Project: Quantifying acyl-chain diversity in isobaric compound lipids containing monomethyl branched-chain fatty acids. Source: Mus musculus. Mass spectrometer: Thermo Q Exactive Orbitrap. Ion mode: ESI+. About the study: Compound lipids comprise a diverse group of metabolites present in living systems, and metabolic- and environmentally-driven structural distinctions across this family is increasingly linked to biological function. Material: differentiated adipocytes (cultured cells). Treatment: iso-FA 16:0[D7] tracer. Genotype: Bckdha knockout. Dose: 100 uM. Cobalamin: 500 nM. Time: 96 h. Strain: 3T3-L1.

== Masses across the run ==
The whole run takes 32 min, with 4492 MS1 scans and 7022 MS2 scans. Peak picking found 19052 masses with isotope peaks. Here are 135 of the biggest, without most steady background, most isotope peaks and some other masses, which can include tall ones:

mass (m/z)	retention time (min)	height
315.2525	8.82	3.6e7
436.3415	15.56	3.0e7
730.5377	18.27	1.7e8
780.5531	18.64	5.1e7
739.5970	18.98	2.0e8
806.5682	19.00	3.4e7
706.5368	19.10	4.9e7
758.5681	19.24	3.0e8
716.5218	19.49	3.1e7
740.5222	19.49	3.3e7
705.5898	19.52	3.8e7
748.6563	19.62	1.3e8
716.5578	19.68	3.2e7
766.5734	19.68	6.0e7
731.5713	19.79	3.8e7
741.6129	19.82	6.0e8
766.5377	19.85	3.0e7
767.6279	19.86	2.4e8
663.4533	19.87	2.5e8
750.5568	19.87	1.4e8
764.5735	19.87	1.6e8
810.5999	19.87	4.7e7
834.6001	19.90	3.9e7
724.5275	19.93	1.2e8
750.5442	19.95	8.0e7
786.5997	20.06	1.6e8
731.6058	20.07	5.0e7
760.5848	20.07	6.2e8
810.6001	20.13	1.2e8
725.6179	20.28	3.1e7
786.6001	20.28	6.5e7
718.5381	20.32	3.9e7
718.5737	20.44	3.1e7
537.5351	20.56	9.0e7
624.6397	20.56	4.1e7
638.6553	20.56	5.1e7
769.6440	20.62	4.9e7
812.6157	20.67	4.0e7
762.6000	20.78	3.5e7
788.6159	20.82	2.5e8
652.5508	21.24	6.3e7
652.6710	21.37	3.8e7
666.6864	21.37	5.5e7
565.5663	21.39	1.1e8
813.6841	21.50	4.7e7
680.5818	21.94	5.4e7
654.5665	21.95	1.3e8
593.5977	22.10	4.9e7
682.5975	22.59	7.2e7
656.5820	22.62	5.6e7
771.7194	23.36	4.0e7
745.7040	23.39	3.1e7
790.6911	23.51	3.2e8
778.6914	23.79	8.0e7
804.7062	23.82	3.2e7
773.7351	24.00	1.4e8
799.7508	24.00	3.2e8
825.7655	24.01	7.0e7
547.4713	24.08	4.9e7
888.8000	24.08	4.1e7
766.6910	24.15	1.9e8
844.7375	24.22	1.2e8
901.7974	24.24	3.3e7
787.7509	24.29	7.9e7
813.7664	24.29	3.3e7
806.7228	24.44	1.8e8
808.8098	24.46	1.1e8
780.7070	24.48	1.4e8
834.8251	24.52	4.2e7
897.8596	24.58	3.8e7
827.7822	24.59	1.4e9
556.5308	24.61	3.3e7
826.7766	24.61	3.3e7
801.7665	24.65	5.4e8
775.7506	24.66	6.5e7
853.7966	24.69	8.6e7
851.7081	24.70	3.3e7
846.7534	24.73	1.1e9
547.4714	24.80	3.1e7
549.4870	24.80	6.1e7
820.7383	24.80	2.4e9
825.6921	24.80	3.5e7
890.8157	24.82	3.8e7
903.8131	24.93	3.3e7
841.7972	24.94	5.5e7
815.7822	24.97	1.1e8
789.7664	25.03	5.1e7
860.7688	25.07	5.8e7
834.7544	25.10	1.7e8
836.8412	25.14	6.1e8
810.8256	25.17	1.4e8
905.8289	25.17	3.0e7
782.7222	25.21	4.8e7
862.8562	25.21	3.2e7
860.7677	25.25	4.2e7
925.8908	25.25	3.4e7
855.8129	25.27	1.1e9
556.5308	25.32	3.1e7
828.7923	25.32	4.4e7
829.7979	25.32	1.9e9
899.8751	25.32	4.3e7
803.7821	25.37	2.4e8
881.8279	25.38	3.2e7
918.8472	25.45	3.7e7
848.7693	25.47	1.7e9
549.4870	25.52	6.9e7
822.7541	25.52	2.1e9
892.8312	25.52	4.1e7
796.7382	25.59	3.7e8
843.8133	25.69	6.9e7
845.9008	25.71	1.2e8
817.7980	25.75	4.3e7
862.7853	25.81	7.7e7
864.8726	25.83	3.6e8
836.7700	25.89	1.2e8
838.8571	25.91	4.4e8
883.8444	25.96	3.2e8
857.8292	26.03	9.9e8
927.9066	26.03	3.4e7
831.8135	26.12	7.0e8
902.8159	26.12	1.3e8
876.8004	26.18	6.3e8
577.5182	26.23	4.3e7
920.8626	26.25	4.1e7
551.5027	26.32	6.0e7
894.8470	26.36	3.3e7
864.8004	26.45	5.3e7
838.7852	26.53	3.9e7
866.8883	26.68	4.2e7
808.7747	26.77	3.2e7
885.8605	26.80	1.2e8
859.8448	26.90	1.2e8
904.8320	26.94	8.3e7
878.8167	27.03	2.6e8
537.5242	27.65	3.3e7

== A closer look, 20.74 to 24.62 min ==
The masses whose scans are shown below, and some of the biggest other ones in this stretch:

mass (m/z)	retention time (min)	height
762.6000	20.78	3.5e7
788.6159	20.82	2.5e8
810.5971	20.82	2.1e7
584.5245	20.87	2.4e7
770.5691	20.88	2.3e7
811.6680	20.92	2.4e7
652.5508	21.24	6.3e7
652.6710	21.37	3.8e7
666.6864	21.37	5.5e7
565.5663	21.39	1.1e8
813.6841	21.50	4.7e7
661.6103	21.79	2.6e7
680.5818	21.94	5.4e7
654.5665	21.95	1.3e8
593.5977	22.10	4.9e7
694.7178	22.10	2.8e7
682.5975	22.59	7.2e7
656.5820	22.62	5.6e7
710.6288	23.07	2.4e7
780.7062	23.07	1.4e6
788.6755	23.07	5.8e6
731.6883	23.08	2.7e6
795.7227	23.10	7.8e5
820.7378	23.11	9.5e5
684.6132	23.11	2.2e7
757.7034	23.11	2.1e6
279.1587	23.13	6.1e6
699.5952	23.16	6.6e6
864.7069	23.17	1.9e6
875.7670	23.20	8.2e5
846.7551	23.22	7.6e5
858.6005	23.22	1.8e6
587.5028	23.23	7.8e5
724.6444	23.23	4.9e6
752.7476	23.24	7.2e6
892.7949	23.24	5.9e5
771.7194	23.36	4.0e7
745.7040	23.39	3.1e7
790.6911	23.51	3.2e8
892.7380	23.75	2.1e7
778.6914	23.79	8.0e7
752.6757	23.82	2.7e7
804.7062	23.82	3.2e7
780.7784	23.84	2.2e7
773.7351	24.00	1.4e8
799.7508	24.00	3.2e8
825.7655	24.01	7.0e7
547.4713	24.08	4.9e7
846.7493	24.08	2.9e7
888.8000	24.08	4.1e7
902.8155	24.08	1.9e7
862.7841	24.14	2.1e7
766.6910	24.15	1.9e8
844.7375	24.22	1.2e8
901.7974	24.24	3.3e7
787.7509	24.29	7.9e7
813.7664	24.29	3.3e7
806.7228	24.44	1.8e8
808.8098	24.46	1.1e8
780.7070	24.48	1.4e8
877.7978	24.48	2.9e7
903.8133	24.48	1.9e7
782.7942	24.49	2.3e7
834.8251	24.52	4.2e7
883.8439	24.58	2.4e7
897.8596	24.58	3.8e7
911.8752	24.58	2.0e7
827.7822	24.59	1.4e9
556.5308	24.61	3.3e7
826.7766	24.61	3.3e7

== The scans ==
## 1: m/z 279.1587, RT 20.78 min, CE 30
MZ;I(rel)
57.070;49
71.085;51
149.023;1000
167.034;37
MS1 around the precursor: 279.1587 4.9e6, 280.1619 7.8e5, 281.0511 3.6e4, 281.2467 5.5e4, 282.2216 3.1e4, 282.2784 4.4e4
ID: [M+H]+ of C16H22O4; best candidate, uncertain: MEHP, CCCCC(CC)COC(=O)c1ccccc1C(=O)O. Likely class: Benzene and substituted derivatives.
Possible structures for C16H22O4 [M+H]+ (probability): 66% MEHP, CCCCC(CC)COC(=O)c1ccccc1C(=O)O | 4% Octyl hydrogen phthalate, CCCCCCCCOC(=O)c1ccccc1C(=O)O | 30% something else
Assigned peaks: m/z 149.023 C8H5O3+ | m/z 71.085 C5H11+ | m/z 57.070 C4H9+

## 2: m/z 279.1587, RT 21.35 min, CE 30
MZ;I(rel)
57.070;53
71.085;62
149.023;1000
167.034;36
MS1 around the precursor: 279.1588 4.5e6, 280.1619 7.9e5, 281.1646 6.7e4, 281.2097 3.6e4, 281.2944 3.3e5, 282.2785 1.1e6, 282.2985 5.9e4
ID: [M+H]+ of C16H22O4; best candidate, uncertain: MEHP, CCCCC(CC)COC(=O)c1ccccc1C(=O)O. Likely class: Benzene and substituted derivatives.
Possible structures for C16H22O4 [M+H]+ (probability): 66% MEHP, CCCCC(CC)COC(=O)c1ccccc1C(=O)O | 4% Octyl hydrogen phthalate, CCCCCCCCOC(=O)c1ccccc1C(=O)O | 30% something else
Assigned peaks: m/z 149.023 C8H5O3+ | m/z 71.085 C5H11+ | m/z 57.070 C4H9+

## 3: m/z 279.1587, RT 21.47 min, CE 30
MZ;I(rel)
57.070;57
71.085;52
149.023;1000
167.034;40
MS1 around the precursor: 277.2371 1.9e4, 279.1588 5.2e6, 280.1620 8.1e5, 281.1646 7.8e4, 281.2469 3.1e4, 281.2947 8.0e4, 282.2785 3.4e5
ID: [M+H]+ of C16H22O4; best candidate, uncertain: MEHP, CCCCC(CC)COC(=O)c1ccccc1C(=O)O. Likely class: Benzene and substituted derivatives.
Possible structures for C16H22O4 [M+H]+ (probability): 67% MEHP, CCCCC(CC)COC(=O)c1ccccc1C(=O)O | 4% Octyl hydrogen phthalate, CCCCCCCCOC(=O)c1ccccc1C(=O)O | 29% something else
Assigned peaks: m/z 167.034 C8H7O4+ | m/z 149.023 C8H5O3+ | m/z 71.085 C5H11+ | m/z 57.070 C4H9+

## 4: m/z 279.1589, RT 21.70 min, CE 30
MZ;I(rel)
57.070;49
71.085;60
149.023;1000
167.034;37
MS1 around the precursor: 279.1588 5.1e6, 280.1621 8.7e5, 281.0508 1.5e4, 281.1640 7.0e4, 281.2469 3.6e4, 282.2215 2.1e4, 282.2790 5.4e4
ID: [M+H]+ of C16H22O4; best candidate, uncertain: MEHP, CCCCC(CC)COC(=O)c1ccccc1C(=O)O. Likely class: Benzene and substituted derivatives.
Possible structures for C16H22O4 [M+H]+ (probability): 66% MEHP, CCCCC(CC)COC(=O)c1ccccc1C(=O)O | 4% Octyl hydrogen phthalate, CCCCCCCCOC(=O)c1ccccc1C(=O)O | 30% something else
Assigned peaks: m/z 149.023 C8H5O3+ | m/z 71.085 C5H11+ | m/z 57.070 C4H9+

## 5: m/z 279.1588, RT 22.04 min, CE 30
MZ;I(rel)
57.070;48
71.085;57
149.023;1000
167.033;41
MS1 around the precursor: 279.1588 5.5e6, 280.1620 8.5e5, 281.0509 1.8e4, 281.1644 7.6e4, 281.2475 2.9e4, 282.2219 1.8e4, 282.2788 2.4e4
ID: [M+H]+ of C16H22O4; best candidate, uncertain: MEHP, CCCCC(CC)COC(=O)c1ccccc1C(=O)O. Likely class: Benzene and substituted derivatives.
Possible structures for C16H22O4 [M+H]+ (probability): 67% MEHP, CCCCC(CC)COC(=O)c1ccccc1C(=O)O | 4% Octyl hydrogen phthalate, CCCCCCCCOC(=O)c1ccccc1C(=O)O | 29% something else
Assigned peaks: m/z 167.033 C8H7O4+ | m/z 149.023 C8H5O3+ | m/z 71.085 C5H11+ | m/z 57.070 C4H9+

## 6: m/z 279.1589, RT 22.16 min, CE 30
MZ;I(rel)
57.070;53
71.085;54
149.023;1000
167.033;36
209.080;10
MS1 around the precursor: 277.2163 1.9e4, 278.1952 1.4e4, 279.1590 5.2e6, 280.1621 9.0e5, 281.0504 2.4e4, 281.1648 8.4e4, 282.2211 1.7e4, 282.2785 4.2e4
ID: [M+H]+ of C16H22O4; best candidate, uncertain: MEHP, CCCCC(CC)COC(=O)c1ccccc1C(=O)O. Likely class: Benzene and substituted derivatives.
Possible structures for C16H22O4 [M+H]+ (probability): 66% MEHP, CCCCC(CC)COC(=O)c1ccccc1C(=O)O | 4% Octyl hydrogen phthalate, CCCCCCCCOC(=O)c1ccccc1C(=O)O | 30% something else
Assigned peaks: m/z 149.023 C8H5O3+ | m/z 71.085 C5H11+ | m/z 57.070 C4H9+

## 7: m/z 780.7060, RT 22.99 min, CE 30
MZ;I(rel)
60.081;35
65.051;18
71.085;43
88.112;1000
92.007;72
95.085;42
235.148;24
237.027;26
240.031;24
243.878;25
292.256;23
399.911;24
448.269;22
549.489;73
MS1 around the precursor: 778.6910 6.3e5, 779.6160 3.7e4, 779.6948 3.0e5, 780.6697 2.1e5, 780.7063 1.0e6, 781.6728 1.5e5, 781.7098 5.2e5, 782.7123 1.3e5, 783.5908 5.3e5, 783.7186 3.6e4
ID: The ion is C48H94NO6+. Likely class: Glycerolipids.
Assigned peaks: m/z 95.085 C7H11+ | m/z 71.085 C5H11+

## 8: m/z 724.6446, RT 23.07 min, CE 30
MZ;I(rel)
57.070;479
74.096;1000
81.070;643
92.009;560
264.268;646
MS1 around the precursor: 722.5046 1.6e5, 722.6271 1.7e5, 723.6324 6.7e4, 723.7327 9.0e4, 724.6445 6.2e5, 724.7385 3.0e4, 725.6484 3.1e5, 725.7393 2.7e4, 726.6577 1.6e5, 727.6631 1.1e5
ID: The ion is C44H86NO6+. Likely class: Glycerolipids. This scan alone may not settle the call.
Assigned peaks: m/z 264.268 C18H34N+ | m/z 81.070 C6H9+ | m/z 57.070 C4H9+

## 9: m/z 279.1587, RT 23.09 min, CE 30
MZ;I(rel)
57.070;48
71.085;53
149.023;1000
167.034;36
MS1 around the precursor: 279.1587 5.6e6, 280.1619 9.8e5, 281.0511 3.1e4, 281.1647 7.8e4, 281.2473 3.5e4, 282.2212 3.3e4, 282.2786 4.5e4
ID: [M+H]+ of C16H22O4; best candidate, uncertain: MEHP, CCCCC(CC)COC(=O)c1ccccc1C(=O)O. Likely class: Benzene and substituted derivatives.
Possible structures for C16H22O4 [M+H]+ (probability): 66% MEHP, CCCCC(CC)COC(=O)c1ccccc1C(=O)O | 4% Octyl hydrogen phthalate, CCCCCCCCOC(=O)c1ccccc1C(=O)O | 30% something else
Assigned peaks: m/z 149.023 C8H5O3+ | m/z 71.085 C5H11+ | m/z 57.070 C4H9+

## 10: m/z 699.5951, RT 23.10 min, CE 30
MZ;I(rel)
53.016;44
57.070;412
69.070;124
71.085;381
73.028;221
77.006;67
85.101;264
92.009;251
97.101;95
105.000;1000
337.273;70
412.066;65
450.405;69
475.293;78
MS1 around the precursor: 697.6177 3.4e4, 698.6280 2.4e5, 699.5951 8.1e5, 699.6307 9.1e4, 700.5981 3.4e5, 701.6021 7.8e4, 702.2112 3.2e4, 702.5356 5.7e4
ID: Likely formula C42H82O5S ([M+H]+, ion C42H83O5S+). Likely class: Carboxylic acids and derivatives.
Assigned peaks: m/z 337.273 C21H37O3+ | m/z 105.000 C3H5O2S+ | m/z 97.101 C7H13+ | m/z 85.101 C6H13+ | m/z 77.006 C2H5OS+ | m/z 73.028 C3H5O2+ | m/z 71.085 C5H11+ | m/z 69.070 C5H9+ | m/z 57.070 C4H9+

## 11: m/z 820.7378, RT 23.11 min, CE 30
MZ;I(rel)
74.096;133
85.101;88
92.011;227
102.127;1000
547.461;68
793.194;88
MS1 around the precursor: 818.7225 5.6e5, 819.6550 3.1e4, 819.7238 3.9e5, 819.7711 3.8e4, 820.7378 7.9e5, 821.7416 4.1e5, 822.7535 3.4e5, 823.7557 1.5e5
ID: Tentative composition C51H98NO6+.
Assigned peaks: m/z 85.101 C6H13+

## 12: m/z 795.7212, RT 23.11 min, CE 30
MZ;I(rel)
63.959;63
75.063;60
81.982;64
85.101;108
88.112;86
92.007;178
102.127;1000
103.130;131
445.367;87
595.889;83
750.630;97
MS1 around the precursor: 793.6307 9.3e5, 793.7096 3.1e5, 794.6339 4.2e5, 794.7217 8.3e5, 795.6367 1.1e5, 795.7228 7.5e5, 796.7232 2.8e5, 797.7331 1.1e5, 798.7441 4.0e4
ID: Small ions: 102.127 C6H16N+, 88.112 C5H14N+, 85.101 C6H13+.

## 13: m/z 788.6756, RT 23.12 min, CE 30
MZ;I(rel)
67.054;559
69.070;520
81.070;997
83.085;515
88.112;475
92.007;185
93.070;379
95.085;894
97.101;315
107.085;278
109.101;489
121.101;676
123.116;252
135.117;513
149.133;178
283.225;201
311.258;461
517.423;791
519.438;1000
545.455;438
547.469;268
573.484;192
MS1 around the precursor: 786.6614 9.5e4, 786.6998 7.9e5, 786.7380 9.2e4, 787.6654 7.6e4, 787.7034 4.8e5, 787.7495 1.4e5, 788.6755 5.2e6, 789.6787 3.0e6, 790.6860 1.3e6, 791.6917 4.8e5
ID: The ion is C49H90NO6+. Likely class: Glycerolipids.
Assigned peaks: m/z 545.455 C35H61O4+ | m/z 517.423 C33H57O4+ | m/z 311.258 C19H35O3+ | m/z 149.133 C11H17+ | m/z 135.117 C10H15+ | m/z 123.116 C9H15+ | m/z 121.101 C9H13+ | m/z 109.101 C8H13+ | m/z 107.085 C8H11+ | m/z 97.101 C7H13+ | m/z 95.085 C7H11+ | m/z 93.070 C7H9+ | m/z 83.085 C6H11+ | m/z 81.070 C6H9+ | m/z 69.070 C5H9+ | m/z 67.054 C5H7+

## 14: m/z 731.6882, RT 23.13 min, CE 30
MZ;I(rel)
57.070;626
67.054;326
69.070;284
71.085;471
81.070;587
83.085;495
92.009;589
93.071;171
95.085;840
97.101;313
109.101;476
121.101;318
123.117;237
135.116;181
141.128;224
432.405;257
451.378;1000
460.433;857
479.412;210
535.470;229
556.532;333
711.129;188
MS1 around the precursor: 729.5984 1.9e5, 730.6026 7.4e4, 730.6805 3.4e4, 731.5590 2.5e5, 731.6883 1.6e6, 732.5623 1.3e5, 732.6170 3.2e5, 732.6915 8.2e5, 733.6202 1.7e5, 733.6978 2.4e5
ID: Small ions: 141.128 C9H17O+, 135.116 C10H15+, 121.101 C9H13+, 109.101 C8H13+, 97.101 C7H13+, 95.085 C7H11+, 83.085 C6H11+, 81.070 C6H9+, 71.085 C5H11+, 69.070 C5H9+, 67.054 C5H7+, 57.070 C4H9+.

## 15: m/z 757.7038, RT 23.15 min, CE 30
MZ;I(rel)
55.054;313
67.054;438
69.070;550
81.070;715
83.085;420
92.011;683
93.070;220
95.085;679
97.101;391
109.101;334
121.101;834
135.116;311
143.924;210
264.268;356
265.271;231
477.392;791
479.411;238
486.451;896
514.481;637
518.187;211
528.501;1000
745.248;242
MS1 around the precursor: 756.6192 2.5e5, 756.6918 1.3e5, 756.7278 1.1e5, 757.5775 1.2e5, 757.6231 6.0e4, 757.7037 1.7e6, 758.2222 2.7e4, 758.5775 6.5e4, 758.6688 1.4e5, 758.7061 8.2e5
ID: Small ions: 135.116 C10H15+, 121.101 C9H13+, 109.101 C8H13+, 97.101 C7H13+, 95.085 C7H11+, 93.070 C7H9+, 83.085 C6H11+, 81.070 C6H9+, 69.070 C5H9+, 67.054 C5H7+, 55.054 C4H7+.

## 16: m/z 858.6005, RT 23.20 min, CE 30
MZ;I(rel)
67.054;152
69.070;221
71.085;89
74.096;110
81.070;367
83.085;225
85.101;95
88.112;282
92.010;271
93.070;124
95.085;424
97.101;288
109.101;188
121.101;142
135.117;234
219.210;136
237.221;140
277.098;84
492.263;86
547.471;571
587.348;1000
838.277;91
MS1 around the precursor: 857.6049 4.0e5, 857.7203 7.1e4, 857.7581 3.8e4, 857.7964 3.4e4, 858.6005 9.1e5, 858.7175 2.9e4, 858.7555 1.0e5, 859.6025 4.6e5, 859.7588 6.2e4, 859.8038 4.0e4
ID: Tentative composition C50H85NO8P+. The call may need more than this one scan.
Assigned peaks: m/z 587.348 C34H52O6P+ | m/z 547.471 C35H63O4+ | m/z 277.098 C15H18O3P+ | m/z 237.221 C16H29O+ | m/z 219.210 C16H27+ | m/z 135.117 C10H15+ | m/z 121.101 C9H13+ | m/z 109.101 C8H13+ | m/z 97.101 C7H13+ | m/z 95.085 C7H11+ | m/z 93.070 C7H9+ | m/z 88.112 C5H14N+ | m/z 85.101 C6H13+ | m/z 83.085 C6H11+ | m/z 81.070 C6H9+ | m/z 74.096 C4H12N+ | m/z 71.085 C5H11+ | m/z 69.070 C5H9+ | m/z 67.054 C5H7+

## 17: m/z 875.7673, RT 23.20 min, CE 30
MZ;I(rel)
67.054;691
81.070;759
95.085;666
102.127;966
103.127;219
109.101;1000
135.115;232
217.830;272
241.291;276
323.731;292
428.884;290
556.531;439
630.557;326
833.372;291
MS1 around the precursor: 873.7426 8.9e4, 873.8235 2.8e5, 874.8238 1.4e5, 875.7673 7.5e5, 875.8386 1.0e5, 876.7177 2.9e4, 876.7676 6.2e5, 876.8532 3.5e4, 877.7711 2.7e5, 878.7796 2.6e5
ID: Small ions: 109.101 C8H13+, 102.127 C6H16N+, 95.085 C7H11+, 81.070 C6H9+, 67.054 C5H7+.

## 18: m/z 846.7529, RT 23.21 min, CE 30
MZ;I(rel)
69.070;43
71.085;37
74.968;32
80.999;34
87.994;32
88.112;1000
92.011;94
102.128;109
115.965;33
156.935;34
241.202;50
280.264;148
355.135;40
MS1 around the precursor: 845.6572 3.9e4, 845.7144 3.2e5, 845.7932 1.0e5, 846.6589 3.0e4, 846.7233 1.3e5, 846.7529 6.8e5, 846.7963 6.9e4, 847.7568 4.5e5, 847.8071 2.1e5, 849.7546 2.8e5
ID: Tentative composition C53H100NO6+.
Assigned peaks: m/z 280.264 C18H34NO+ | m/z 69.070 C5H9+

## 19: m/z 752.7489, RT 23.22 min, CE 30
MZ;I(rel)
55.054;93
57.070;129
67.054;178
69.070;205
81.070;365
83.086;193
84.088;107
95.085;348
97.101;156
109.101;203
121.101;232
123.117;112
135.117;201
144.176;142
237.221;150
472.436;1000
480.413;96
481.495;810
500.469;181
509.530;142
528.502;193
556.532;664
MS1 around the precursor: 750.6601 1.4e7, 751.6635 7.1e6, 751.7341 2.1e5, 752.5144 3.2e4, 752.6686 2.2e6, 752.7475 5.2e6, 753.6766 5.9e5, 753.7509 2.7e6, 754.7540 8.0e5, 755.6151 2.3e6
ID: Tentative composition C48H98NO4+.
Assigned peaks: m/z 481.495 C32H65O2+ | m/z 472.436 C28H58NO4+ | m/z 237.221 C16H29O+ | m/z 135.117 C10H15+ | m/z 123.117 C9H15+ | m/z 121.101 C9H13+ | m/z 109.101 C8H13+ | m/z 97.101 C7H13+ | m/z 95.085 C7H11+ | m/z 83.086 C6H11+ | m/z 81.070 C6H9+ | m/z 69.070 C5H9+ | m/z 67.054 C5H7+ | m/z 57.070 C4H9+ | m/z 55.054 C4H7+

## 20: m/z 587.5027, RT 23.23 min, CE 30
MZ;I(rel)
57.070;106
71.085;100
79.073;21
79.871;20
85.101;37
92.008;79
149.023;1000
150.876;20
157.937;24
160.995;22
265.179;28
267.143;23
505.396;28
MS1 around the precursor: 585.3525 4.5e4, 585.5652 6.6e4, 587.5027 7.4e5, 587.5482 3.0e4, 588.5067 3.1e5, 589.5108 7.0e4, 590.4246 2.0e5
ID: The ion is C38H67O4+. Likely class: Benzene and substituted derivatives.
Assigned peaks: m/z 149.023 C8H5O3+ | m/z 71.085 C5H11+ | m/z 57.070 C4H9+

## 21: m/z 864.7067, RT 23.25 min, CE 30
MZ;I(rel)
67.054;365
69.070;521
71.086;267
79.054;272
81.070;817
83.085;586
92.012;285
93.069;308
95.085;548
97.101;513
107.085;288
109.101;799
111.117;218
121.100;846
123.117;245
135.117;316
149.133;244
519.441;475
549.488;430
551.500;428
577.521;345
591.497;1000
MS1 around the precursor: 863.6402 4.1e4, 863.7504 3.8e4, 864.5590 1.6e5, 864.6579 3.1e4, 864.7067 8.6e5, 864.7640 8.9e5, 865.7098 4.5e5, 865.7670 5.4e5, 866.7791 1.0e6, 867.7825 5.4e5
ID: Tentative composition C55H94NO6+. The spectrum may be mixed.
Assigned peaks: m/z 591.497 C37H67O5+ | m/z 577.521 C40H67NO+• | m/z 549.488 C38H63NO+• | m/z 519.441 C33H59O4+ | m/z 149.133 C11H17+ | m/z 135.117 C10H15+ | m/z 123.117 C9H15+ | m/z 121.100 C9H13+ | m/z 111.117 C8H15+ | m/z 109.101 C8H13+ | m/z 107.085 C8H11+ | m/z 97.101 C7H13+ | m/z 95.085 C7H11+ | m/z 93.069 C7H9+ | m/z 83.085 C6H11+ | m/z 81.070 C6H9+ | m/z 79.054 C6H7+ | m/z 71.086 C5H11+ | m/z 69.070 C5H9+ | m/z 67.054 C5H7+

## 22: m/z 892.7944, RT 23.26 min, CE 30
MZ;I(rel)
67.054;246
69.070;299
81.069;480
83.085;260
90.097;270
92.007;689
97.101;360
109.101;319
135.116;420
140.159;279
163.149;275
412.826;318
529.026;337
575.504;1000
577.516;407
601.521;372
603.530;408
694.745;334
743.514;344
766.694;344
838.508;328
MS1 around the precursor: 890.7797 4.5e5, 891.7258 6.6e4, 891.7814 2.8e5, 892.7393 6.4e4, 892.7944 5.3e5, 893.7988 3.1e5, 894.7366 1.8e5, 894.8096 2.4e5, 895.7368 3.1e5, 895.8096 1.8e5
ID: Tentative composition C55H106NO7+. This scan alone may not settle the call.

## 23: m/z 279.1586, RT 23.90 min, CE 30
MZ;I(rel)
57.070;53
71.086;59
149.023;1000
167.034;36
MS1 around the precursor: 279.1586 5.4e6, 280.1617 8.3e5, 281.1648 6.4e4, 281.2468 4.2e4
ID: [M+H]+ of C16H22O4; best candidate, uncertain: MEHP, CCCCC(CC)COC(=O)c1ccccc1C(=O)O. Likely class: Benzene and substituted derivatives.
Possible structures for C16H22O4 [M+H]+ (probability): 66% MEHP, CCCCC(CC)COC(=O)c1ccccc1C(=O)O | 4% Octyl hydrogen phthalate, CCCCCCCCOC(=O)c1ccccc1C(=O)O | 30% something else
Assigned peaks: m/z 149.023 C8H5O3+ | m/z 71.086 C5H11+ | m/z 57.070 C4H9+

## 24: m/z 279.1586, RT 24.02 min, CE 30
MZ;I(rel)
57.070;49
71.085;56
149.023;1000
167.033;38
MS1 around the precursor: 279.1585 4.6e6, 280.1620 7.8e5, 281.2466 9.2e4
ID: [M+H]+ of C16H22O4; best candidate, uncertain: MEHP, CCCCC(CC)COC(=O)c1ccccc1C(=O)O. Likely class: Benzene and substituted derivatives.
Possible structures for C16H22O4 [M+H]+ (probability): 66% MEHP, CCCCC(CC)COC(=O)c1ccccc1C(=O)O | 4% Octyl hydrogen phthalate, CCCCCCCCOC(=O)c1ccccc1C(=O)O | 30% something else
Assigned peaks: m/z 149.023 C8H5O3+ | m/z 71.085 C5H11+ | m/z 57.070 C4H9+

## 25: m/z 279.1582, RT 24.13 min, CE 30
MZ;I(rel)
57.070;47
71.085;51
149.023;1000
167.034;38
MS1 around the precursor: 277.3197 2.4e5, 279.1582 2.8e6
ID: [M+H]+ of C16H22O4; best candidate, uncertain: MEHP, CCCCC(CC)COC(=O)c1ccccc1C(=O)O. Likely class: Benzene and substituted derivatives.
Possible structures for C16H22O4 [M+H]+ (probability): 66% MEHP, CCCCC(CC)COC(=O)c1ccccc1C(=O)O | 4% Octyl hydrogen phthalate, CCCCCCCCOC(=O)c1ccccc1C(=O)O | 30% something else
Assigned peaks: m/z 149.023 C8H5O3+ | m/z 71.085 C5H11+ | m/z 57.070 C4H9+

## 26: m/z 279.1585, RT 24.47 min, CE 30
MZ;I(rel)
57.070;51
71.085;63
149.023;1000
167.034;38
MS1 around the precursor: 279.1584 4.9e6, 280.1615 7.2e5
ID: [M+H]+ of C16H22O4; best candidate, uncertain: MEHP, CCCCC(CC)COC(=O)c1ccccc1C(=O)O. Likely class: Benzene and substituted derivatives.
Possible structures for C16H22O4 [M+H]+ (probability): 67% MEHP, CCCCC(CC)COC(=O)c1ccccc1C(=O)O | 4% Octyl hydrogen phthalate, CCCCCCCCOC(=O)c1ccccc1C(=O)O | 29% something else
Assigned peaks: m/z 149.023 C8H5O3+ | m/z 71.085 C5H11+ | m/z 57.070 C4H9+

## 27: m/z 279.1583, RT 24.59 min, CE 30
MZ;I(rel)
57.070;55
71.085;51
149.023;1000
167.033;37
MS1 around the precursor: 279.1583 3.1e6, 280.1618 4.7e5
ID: [M+H]+ of C16H22O4; best candidate, uncertain: MEHP, CCCCC(CC)COC(=O)c1ccccc1C(=O)O. Likely class: Benzene and substituted derivatives.
Possible structures for C16H22O4 [M+H]+ (probability): 66% MEHP, CCCCC(CC)COC(=O)c1ccccc1C(=O)O | 4% Octyl hydrogen phthalate, CCCCCCCCOC(=O)c1ccccc1C(=O)O | 30% something else
Assigned peaks: m/z 149.023 C8H5O3+ | m/z 71.085 C5H11+ | m/z 57.070 C4H9+

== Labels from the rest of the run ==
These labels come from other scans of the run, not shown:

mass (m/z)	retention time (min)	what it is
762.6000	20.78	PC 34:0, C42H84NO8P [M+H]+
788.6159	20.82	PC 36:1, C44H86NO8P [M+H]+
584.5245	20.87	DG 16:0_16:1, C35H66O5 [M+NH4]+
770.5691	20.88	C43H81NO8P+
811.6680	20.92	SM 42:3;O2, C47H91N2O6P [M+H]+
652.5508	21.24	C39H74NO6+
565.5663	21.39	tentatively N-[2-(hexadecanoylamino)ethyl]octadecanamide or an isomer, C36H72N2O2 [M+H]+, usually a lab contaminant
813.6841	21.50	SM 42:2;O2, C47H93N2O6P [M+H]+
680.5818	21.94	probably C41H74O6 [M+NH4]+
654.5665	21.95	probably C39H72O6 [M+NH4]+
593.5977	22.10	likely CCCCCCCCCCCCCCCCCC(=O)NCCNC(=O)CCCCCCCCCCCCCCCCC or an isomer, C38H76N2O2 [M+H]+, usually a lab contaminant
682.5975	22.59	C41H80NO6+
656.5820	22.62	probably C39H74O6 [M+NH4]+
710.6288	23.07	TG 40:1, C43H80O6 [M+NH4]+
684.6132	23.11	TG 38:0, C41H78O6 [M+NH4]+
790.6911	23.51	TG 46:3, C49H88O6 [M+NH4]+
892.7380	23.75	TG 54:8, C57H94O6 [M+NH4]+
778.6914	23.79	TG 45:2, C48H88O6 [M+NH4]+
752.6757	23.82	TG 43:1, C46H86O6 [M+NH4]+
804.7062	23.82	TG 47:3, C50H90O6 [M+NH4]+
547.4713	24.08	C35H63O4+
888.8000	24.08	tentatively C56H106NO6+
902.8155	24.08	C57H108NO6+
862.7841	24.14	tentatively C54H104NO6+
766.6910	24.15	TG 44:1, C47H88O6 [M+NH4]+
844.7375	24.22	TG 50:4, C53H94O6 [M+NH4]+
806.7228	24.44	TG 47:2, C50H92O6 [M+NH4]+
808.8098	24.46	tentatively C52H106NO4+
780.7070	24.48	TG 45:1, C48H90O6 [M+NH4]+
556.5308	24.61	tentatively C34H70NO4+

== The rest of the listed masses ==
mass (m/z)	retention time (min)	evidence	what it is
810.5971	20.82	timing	probably [M+Na]+ of the molecule that gives 788.6159 (PC 36:1)
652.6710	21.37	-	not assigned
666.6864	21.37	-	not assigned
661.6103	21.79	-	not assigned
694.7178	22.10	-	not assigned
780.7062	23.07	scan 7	C48H94NO6+
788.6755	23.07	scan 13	C49H90NO6+
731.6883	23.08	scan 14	not assigned
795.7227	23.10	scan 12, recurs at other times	not assigned (perhaps background, or a peak's tail)
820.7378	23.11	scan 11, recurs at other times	tentatively C51H98NO6+ (perhaps background, or a peak's tail)
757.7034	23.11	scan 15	not assigned
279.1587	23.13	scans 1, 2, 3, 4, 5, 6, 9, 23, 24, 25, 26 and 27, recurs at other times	tentatively MEHP, C16H22O4 [M+H]+, usually a lab contaminant (perhaps background, or a peak's tail)
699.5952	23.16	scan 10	probably C42H82O5S [M+H]+
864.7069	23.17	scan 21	tentatively C55H94NO6+ (the spectrum may be mixed)
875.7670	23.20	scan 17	not assigned
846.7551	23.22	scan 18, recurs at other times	tentatively C53H100NO6+ (perhaps background, or a peak's tail)
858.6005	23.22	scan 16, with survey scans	probably an isotope peak of 856.6019, and not the ion that its scan alone suggests
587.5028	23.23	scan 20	C38H67O4+
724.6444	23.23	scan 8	probably C44H86NO6+
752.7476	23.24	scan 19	tentatively C48H98NO4+
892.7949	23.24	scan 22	tentatively C55H106NO7+
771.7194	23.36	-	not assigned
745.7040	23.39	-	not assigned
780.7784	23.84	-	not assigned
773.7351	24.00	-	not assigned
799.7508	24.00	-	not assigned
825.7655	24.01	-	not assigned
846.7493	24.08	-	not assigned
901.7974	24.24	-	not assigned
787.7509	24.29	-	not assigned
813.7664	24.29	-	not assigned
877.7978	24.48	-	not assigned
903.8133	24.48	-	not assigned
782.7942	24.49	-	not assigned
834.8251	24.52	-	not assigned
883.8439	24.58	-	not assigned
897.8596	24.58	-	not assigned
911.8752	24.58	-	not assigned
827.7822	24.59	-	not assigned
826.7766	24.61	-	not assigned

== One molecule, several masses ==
- At 20.82 min, 2 masses probably come from one molecule, PC 36:1 (C44H86NO8P): 788.6159 [M+H]+ and 810.5971 [M+Na]+.